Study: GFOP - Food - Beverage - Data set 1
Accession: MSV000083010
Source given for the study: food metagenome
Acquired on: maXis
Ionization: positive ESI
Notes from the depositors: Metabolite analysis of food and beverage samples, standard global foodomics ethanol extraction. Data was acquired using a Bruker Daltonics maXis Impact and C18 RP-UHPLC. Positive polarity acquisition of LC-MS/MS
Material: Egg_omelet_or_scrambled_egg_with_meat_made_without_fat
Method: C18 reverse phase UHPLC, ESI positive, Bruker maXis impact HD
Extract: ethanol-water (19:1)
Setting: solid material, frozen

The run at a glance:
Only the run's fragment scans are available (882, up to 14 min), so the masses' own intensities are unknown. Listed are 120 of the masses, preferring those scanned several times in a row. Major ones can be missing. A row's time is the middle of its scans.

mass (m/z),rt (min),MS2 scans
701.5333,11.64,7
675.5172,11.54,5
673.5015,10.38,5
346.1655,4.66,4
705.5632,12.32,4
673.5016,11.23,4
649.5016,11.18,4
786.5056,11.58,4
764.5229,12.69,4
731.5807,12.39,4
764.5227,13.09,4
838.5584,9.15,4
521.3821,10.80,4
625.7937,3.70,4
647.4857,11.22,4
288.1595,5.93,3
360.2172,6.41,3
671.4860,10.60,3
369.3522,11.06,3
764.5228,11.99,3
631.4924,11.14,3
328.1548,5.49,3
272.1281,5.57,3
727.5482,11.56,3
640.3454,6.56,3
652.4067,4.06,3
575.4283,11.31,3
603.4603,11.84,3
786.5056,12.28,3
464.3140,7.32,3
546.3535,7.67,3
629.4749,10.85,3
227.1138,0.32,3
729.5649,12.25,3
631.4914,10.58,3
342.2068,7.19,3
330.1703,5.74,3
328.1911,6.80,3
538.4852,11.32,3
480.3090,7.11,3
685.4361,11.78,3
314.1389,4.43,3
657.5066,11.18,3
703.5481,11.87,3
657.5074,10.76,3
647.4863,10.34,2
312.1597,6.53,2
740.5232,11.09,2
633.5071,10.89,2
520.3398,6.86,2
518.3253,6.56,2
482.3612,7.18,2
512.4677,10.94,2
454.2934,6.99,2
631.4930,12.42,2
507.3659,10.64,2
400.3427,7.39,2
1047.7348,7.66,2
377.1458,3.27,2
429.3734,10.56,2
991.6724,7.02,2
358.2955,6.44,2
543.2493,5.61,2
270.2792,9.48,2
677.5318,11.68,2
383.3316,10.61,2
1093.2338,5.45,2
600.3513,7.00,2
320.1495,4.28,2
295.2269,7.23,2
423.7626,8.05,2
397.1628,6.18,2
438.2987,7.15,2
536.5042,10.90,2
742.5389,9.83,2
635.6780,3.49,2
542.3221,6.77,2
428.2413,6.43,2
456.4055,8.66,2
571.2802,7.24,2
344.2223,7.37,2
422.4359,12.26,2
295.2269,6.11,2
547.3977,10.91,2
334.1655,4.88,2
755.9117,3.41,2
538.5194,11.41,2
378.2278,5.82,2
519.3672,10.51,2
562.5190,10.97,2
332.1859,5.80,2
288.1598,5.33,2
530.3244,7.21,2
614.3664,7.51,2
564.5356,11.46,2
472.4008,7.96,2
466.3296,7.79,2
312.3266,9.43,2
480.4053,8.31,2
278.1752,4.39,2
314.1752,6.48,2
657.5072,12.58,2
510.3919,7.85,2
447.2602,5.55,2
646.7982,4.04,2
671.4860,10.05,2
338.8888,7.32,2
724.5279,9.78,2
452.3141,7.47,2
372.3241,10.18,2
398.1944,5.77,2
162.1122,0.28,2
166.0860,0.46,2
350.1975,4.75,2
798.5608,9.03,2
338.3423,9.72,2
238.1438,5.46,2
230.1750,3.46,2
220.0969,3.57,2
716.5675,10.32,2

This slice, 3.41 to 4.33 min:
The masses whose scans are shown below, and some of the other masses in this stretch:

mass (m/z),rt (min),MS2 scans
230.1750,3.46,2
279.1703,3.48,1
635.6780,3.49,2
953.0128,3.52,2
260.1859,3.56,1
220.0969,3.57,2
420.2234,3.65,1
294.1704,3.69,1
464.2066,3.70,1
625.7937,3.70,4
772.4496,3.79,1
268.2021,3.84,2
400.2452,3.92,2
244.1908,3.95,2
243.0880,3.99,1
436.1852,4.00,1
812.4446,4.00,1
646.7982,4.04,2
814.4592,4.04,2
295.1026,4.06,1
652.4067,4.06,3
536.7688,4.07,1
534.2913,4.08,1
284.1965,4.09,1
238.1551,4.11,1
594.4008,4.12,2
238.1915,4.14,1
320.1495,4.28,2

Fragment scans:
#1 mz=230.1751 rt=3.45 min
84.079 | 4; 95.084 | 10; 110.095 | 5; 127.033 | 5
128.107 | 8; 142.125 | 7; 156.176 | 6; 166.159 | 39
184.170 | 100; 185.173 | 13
Ion C12H24NO3+, likely [M+H]+ of C12H23NO3; structure open. A better scan would help confirm this. Confidence 0.92.
Peak assignments:
184.170: C11H22NO+ (loss of CH2O2)
166.159: C11H20N+ (loss of CH2O2 + H2O)
128.107: C7H14NO+ (loss of C5H10O2)

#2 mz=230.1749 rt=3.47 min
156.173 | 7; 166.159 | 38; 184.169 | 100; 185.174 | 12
Ion C12H24NO3+, likely [M+H]+ of C12H23NO3; structure open. Confidence 0.96. Likely class: Carboxylic acids and derivatives.
Peak assignments:
184.169: C11H22NO+ (loss of CH2O2)
166.159: C11H20N+ (loss of CH2O2 + H2O)
156.173: C10H22N+ (loss of C2H2O3)

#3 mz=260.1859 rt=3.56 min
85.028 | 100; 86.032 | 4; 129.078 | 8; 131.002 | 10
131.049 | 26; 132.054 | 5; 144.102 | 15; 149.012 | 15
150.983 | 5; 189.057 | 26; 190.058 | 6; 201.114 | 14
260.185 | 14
Composition C13H26NO4+; not identified further. Confidence 0.99.
Peak assignments:
260.185: precursor
144.102: C7H14NO2+ (loss of C6H12O2)
131.049: C9H7O+
85.028: C4H5O2+ (loss of C9H21NO2)

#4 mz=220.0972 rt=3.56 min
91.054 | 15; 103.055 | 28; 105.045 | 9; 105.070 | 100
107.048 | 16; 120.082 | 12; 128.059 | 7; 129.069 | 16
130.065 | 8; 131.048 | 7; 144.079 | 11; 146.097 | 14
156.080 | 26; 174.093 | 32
Composition C12H14NO3+; not identified further. Confidence 0.99.
Peak assignments:
156.080: C11H10N+ (loss of CH2O2 + H2O)
146.097: C10H12N+ (loss of C2H2O3)
131.048: C9H7O+ (loss of C3H7NO2)
130.065: C9H8N+ (loss of C3H6O3)
129.069: C10H9+ (loss of C2H5NO3)
107.048: C7H7O+ (loss of C5H7NO2)
105.070: C8H9+ (loss of C4H5NO3)
103.055: C8H7+ (loss of C4H7NO3)
91.054: C7H7+ (loss of C5H7NO3)

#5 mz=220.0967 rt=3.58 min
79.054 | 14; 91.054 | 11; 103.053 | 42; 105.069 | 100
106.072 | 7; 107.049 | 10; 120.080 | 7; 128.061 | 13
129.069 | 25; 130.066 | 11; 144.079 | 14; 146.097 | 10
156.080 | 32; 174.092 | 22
Composition C12H14NO3+; not identified further. Confidence 0.99. Likely class: Carboxylic acids and derivatives.
Peak assignments:
156.080: C11H10N+ (loss of CH2O2 + H2O)
130.066: C9H8N+ (loss of C3H6O3)
129.069: C10H9+ (loss of C2H5NO3)
128.061: C10H8+•
120.080: C8H10N+ (loss of C4H4O3)
107.049: C7H7O+ (loss of C5H7NO2)
105.069: C8H9+ (loss of C4H5NO3)
103.053: C8H7+ (loss of C4H7NO3)
91.054: C7H7+ (loss of C5H7NO3)
79.054: C6H7+ (loss of C6H7NO3)

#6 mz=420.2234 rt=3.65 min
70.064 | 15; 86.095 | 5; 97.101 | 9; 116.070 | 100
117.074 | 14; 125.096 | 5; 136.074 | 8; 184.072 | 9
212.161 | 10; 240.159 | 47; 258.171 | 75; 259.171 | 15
Ion C19H34NO9+, likely [M+H]+ of C19H33NO9; structure open. Confidence 0.90. Likely class: Fatty Acyls.
Peak assignments:
240.159: C13H22NO3+ (loss of C6H12O6)
125.096: C8H13O+
116.070: C5H10NO2+
97.101: C7H13+
86.095: C5H12N+

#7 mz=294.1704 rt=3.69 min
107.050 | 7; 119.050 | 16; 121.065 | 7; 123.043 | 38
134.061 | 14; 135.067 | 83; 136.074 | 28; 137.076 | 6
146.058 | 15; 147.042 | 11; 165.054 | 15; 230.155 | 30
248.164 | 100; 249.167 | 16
Composition C16H24NO4+; not identified further. Confidence 1.00.
Peak assignments:
248.164: C15H22NO2+ (loss of CH2O2)
165.054: C9H9O3+ (loss of C7H15NO)
135.067: C8H9NO+•
123.043: C7H7O2+ (loss of C9H17NO2)
121.065: C8H9O+ (loss of C8H15NO3)
119.050: C8H7O+ (loss of C8H17NO3)

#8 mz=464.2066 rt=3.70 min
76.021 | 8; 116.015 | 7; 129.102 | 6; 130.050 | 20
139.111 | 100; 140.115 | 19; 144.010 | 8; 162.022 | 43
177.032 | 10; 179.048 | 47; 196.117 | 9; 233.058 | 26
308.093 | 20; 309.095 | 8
Ion C19H34N3O8S+, likely [M+H]+ of C19H33N3O8S; structure open. Confidence 0.96.
Ranked candidates for C19H33N3O8S [M+H]+:
43% GSHNA, CCCCCC1OC(O)CC1SCC(NC(=O)CCC(N)C(=O)O)C(=O)NCC(=O)O
22% 4-hydroxynonenal glutathione, CCCCCC(O)C(CC=O)SCC(NC(=O)CCC(N)C(=O)O)C(=O)NCC(=O)O
3% CCCCCC(O)CC=C(O)NC(CCC(=O)NC(CS)C(=O)NCC(=O)O)C(=O)O
32% none of these
Peak assignments:
196.117: C7H18NO5+
162.022: C5H8NO3S+
144.010: C5H6NO2S+
139.111: C9H15O+
130.050: C5H8NO3+
129.102: C6H13N2O+
76.021: C2H6NS+

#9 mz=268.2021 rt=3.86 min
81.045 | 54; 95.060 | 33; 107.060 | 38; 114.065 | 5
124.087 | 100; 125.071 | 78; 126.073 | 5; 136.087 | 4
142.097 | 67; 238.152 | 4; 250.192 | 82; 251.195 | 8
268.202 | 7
[M+H]+ of C14H25N3O2; best candidate, uncertain: CCCCCCCC(=O)NC(CO)Cc1cnc[nH]1. Confidence 0.64.
Ranked candidates for C14H25N3O2 [M+H]+:
64% CCCCCCCC(=O)NC(CO)Cc1cnc[nH]1
36% none of these
Peak assignments:
268.202: precursor
250.192: C14H24N3O+ (loss of H2O)
142.097: C6H12N3O+ (loss of C8H14O)
136.087: C7H10N3+ (loss of C7H16O2)
125.071: C6H9N2O+ (loss of C8H17NO)
124.087: C6H10N3+ (loss of C8H16O2)
114.065: C4H8N3O+ (loss of C10H18O)
107.060: C6H7N2+ (loss of C8H19NO2)
95.060: C5H7N2+ (loss of C9H19NO2)
81.045: C4H5N2+ (loss of C10H21NO2)

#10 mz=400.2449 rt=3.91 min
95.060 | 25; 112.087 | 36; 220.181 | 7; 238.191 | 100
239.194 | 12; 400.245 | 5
Ion C19H34N3O6+, likely [M+H]+ of C19H33N3O6; structure open. Confidence 0.93.
Ranked candidates for C19H33N3O6 [M+H]+:
18% CCCCCCCC(=O)NCCc1cncn1C1OC(CO)C(O)C(O)C1O (in silico)
82% none of these
Peak assignments:
400.245: precursor
238.191: C13H24N3O+ (loss of C6H10O5)
220.181: C13H22N3+ (loss of C6H12O6)
112.087: C5H10N3+
95.060: C5H7N2+

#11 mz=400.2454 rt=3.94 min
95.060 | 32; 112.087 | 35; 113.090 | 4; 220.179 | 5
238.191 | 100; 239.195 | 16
Ion C19H34N3O6+, likely [M+H]+ of C19H33N3O6; structure open. Confidence 0.93.
Ranked candidates for C19H33N3O6 [M+H]+:
18% CCCCCCCC(=O)NCCc1cncn1C1OC(CO)C(O)C(O)C1O (in silico)
82% none of these
Peak assignments:
238.191: C13H24N3O+ (loss of C6H10O5)
112.087: C5H10N3+
95.060: C5H7N2+

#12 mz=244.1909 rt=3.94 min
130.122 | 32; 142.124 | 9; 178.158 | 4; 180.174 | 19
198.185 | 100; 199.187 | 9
Ion C13H26NO3+, likely [M+H]+ of C13H25NO3; structure open. Confidence 0.97. Likely class: Carboxylic acids and derivatives.
Peak assignments:
198.185: C12H24NO+ (loss of CH2O2)
180.174: C12H22N+ (loss of CH2O2 + H2O)
178.158: C12H20N+
130.122: C7H16NO+ (loss of C6H10O2)

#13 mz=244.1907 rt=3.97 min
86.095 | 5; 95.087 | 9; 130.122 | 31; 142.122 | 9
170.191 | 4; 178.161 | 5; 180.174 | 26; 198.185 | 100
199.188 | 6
Ion C13H26NO3+, likely [M+H]+ of C13H25NO3; structure open. Confidence 0.96.
Peak assignments:
198.185: C12H24NO+ (loss of CH2O2)
180.174: C12H22N+ (loss of CH2O2 + H2O)
170.191: C11H24N+ (loss of C2H2O3)
142.122: C8H16NO+ (loss of C5H10O2)
130.122: C7H16NO+ (loss of C6H10O2)
86.095: C5H12N+ (loss of C8H14O3)

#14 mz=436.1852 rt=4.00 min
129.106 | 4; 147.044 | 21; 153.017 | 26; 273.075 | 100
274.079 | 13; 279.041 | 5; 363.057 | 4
Formula candidates: C17H31N3O8P+ 0.12.

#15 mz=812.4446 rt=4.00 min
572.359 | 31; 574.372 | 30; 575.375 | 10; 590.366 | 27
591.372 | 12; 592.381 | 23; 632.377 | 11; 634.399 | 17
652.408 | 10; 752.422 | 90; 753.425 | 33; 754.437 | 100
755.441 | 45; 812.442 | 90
Precursor loses C2H4O2 to 752.422, C6H12O6 to 632.377.

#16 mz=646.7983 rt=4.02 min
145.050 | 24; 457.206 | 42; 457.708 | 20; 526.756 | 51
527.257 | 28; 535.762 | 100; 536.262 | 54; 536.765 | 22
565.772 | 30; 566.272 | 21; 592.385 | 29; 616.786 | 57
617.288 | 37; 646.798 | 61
Precursor loses CH2O to 616.786. Fragments with one fitting formula: 145.050 C6H9O4+.

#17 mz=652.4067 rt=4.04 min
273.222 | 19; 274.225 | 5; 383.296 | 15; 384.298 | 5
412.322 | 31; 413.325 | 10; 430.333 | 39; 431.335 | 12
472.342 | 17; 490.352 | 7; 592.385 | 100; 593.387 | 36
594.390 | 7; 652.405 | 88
Ion C35H58NO10+, likely [M+H]+ of C35H57NO10; structure open. Confidence 0.95. Likely class: Steroids and steroid derivatives.
Ranked candidates for C35H57NO10 [M+H]+:
15% CC(=O)OC1CC(CO)CNC12OC1CC3C4CCC5CC(OC6OC(CO)C(O)C(O)C6O)CCC5(C)C4CCC3(C)C1C2C (in silico)
85% none of these
Peak assignments:
652.405: precursor
592.385: C33H54NO8+ (loss of C2H4O2)
490.352: C29H48NO5+ (loss of C6H10O5)
472.342: C29H46NO4+ (loss of C6H12O6)
412.322: C27H42NO2+
273.222: C19H29O+

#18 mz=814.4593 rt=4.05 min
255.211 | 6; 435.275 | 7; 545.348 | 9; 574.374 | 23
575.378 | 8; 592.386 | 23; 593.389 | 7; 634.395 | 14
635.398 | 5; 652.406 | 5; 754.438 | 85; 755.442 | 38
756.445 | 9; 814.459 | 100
Precursor loses C2H4O2 to 754.438, C6H12O6 to 634.395.

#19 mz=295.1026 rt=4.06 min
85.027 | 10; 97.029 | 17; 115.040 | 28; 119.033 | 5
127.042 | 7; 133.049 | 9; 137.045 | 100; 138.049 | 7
Composition C11H19O9+; not identified further. A better scan would help confirm this.

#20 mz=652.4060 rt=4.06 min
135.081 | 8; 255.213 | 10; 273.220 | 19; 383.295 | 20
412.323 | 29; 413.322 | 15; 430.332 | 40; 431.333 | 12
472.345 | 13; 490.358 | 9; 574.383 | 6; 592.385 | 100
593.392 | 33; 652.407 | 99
Ion C35H58NO10+, likely [M+H]+ of C35H57NO10; structure open. Confidence 0.93. Likely class: Steroids and steroid derivatives.
Ranked candidates for C35H57NO10 [M+H]+:
15% CC(=O)OC1CC(CO)CNC12OC1CC3C4CCC5CC(OC6OC(CO)C(O)C(O)C6O)CCC5(C)C4CCC3(C)C1C2C (in silico)
85% none of these
Peak assignments:
652.407: precursor
592.385: C33H54NO8+ (loss of C2H4O2)
430.332: C27H44NO3+
383.295: C26H39O2+
273.220: C19H29O+
135.081: C9H11O+

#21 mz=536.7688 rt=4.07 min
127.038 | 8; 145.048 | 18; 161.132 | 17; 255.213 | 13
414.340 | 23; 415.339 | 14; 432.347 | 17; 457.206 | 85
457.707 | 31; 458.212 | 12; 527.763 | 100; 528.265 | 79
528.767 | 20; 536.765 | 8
Fragments with one fitting formula: 161.132 C12H17+, 127.038 C6H7O3+.

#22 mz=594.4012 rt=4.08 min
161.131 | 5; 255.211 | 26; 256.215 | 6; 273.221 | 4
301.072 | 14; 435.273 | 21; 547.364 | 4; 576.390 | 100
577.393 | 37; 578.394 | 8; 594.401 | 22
Ion C33H56NO8+, likely [M+H]+ of C33H55NO8; structure open. Confidence 0.93. Likely class: Steroids and steroid derivatives.
Ranked candidates for C33H55NO8 [M+H]+:
18% CC1CNC2(OC3CC4C5CCC6CC(OC7OC(CO)C(O)C(O)C7O)CCC6(C)C5CCC4(C)C3C2C)C(O)C1 (in silico)
82% none of these
Peak assignments:
594.401: precursor
576.390: C33H54NO7+ (loss of H2O)
547.364: C32H51O7+ (loss of CH5NO)
435.273: C25H39O6+ (loss of C8H17NO2)
273.221: C19H29O+
255.211: C19H27+

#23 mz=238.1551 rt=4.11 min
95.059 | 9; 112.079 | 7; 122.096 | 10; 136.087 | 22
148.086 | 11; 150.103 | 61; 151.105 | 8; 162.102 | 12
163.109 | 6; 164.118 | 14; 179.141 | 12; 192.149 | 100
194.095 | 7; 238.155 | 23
Ion C12H20N3O2+, likely [M+H]+ of C12H19N3O2; structure open. Confidence 0.93.
Peak assignments:
238.155: precursor
192.149: C11H18N3+ (loss of CH2O2)
179.141: C10H17N3+•
164.118: C9H14N3+ (loss of C3H6O2)
162.102: C9H12N3+ (loss of C3H8O2)
150.103: C8H12N3+ (loss of C4H8O2)
148.086: C8H10N3+ (loss of C4H10O2)
136.087: C7H10N3+ (loss of C5H10O2)
122.096: C8H12N+ (loss of C4H8N2O2)
95.059: C5H7N2+ (loss of C7H13NO2)

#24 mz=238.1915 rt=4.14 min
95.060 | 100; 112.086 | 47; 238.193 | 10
Ion C13H24N3O+, likely [M+H]+ of C13H23N3O; structure open. Confidence 0.99. Likely class: Fatty Acyls.
Peak assignments:
238.193: precursor
112.086: C5H10N3+ (loss of C8H14O)
95.060: C5H7N2+ (loss of C8H17NO)

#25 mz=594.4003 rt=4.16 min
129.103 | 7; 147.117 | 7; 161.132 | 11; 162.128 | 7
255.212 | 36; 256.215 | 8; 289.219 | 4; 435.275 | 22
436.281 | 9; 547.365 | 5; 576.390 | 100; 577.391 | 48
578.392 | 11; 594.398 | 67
Ion C33H56NO8+, likely [M+H]+ of C33H55NO8; structure open.

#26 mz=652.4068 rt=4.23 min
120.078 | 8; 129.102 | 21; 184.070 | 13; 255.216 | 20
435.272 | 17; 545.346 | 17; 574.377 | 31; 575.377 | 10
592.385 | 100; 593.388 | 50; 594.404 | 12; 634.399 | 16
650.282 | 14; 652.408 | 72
Ion formula probably C35H58NO10+. A better scan would help confirm this.

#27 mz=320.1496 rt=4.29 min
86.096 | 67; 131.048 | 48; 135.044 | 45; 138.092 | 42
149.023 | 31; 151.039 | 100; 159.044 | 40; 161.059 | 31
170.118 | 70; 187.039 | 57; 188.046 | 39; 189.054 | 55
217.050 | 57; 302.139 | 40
[M+H]+ of C17H21NO5; best candidate, uncertain: O=C(C=CC(O)C(O)c1ccc2c(c1)OCO2)N1CCCCC1. Confidence 0.56. Likely class: Benzodioxoles.
Ranked candidates for C17H21NO5 [M+H]+:
56% O=C(C=CC(O)C(O)c1ccc2c(c1)OCO2)N1CCCCC1
8% O=C(C(O)C(O)C=Cc1ccc2c(c1)OCO2)N1CCCCC1
36% none of these
Peak assignments:
217.050: C12H9O4+ (loss of C5H13NO)
189.054: C11H9O3+ (loss of C6H13NO2)
188.046: C11H8O3+•
187.039: C11H7O3+ (loss of C6H15NO2)
170.118: C9H16NO2+ (loss of C8H6O3)
161.059: C10H9O2+ (loss of C7H13NO3)
159.044: C10H7O2+ (loss of C7H15NO3)
151.039: C8H7O3+ (loss of C9H15NO2)
149.023: C8H5O3+ (loss of C9H17NO2)
138.092: C8H12NO+ (loss of C9H10O4)
135.044: C8H7O2+ (loss of C9H15NO3)
131.048: C9H7O+ (loss of C8H15NO4)
86.096: C5H12N+

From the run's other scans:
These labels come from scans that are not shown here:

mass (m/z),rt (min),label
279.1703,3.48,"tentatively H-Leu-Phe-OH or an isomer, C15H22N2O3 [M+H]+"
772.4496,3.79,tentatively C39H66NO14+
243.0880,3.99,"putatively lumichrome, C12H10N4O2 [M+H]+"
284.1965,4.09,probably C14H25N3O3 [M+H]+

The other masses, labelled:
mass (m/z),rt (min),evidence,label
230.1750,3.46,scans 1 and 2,probably C12H23NO3 [M+H]+
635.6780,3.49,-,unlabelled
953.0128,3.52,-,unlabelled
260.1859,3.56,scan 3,C13H26NO4+
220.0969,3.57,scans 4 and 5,C12H14NO3+
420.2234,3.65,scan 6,probably C19H33NO9 [M+H]+
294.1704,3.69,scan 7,C16H24NO4+
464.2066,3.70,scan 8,probably C19H33N3O8S [M+H]+
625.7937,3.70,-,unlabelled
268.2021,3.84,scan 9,"tentatively CCCCCCCC(=O)NC(CO)Cc1cnc[nH]1, C14H25N3O2 [M+H]+"
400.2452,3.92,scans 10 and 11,probably C19H33N3O6 [M+H]+
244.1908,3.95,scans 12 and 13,probably C13H25NO3 [M+H]+
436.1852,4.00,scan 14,unlabelled
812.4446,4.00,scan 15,unlabelled
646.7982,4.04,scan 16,unlabelled
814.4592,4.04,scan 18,unlabelled
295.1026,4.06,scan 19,probably C11H19O9+
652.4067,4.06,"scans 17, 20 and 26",probably C35H57NO10 [M+H]+
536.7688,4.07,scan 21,unlabelled
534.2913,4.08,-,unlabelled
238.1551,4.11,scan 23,probably C12H19N3O2 [M+H]+
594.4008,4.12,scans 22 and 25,probably C33H55NO8 [M+H]+
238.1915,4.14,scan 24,probably C13H23N3O [M+H]+
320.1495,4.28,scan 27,"tentatively O=C(C=CC(O)C(O)c1ccc2c(c1)OCO2)N1CCCCC1, C17H21NO5 [M+H]+"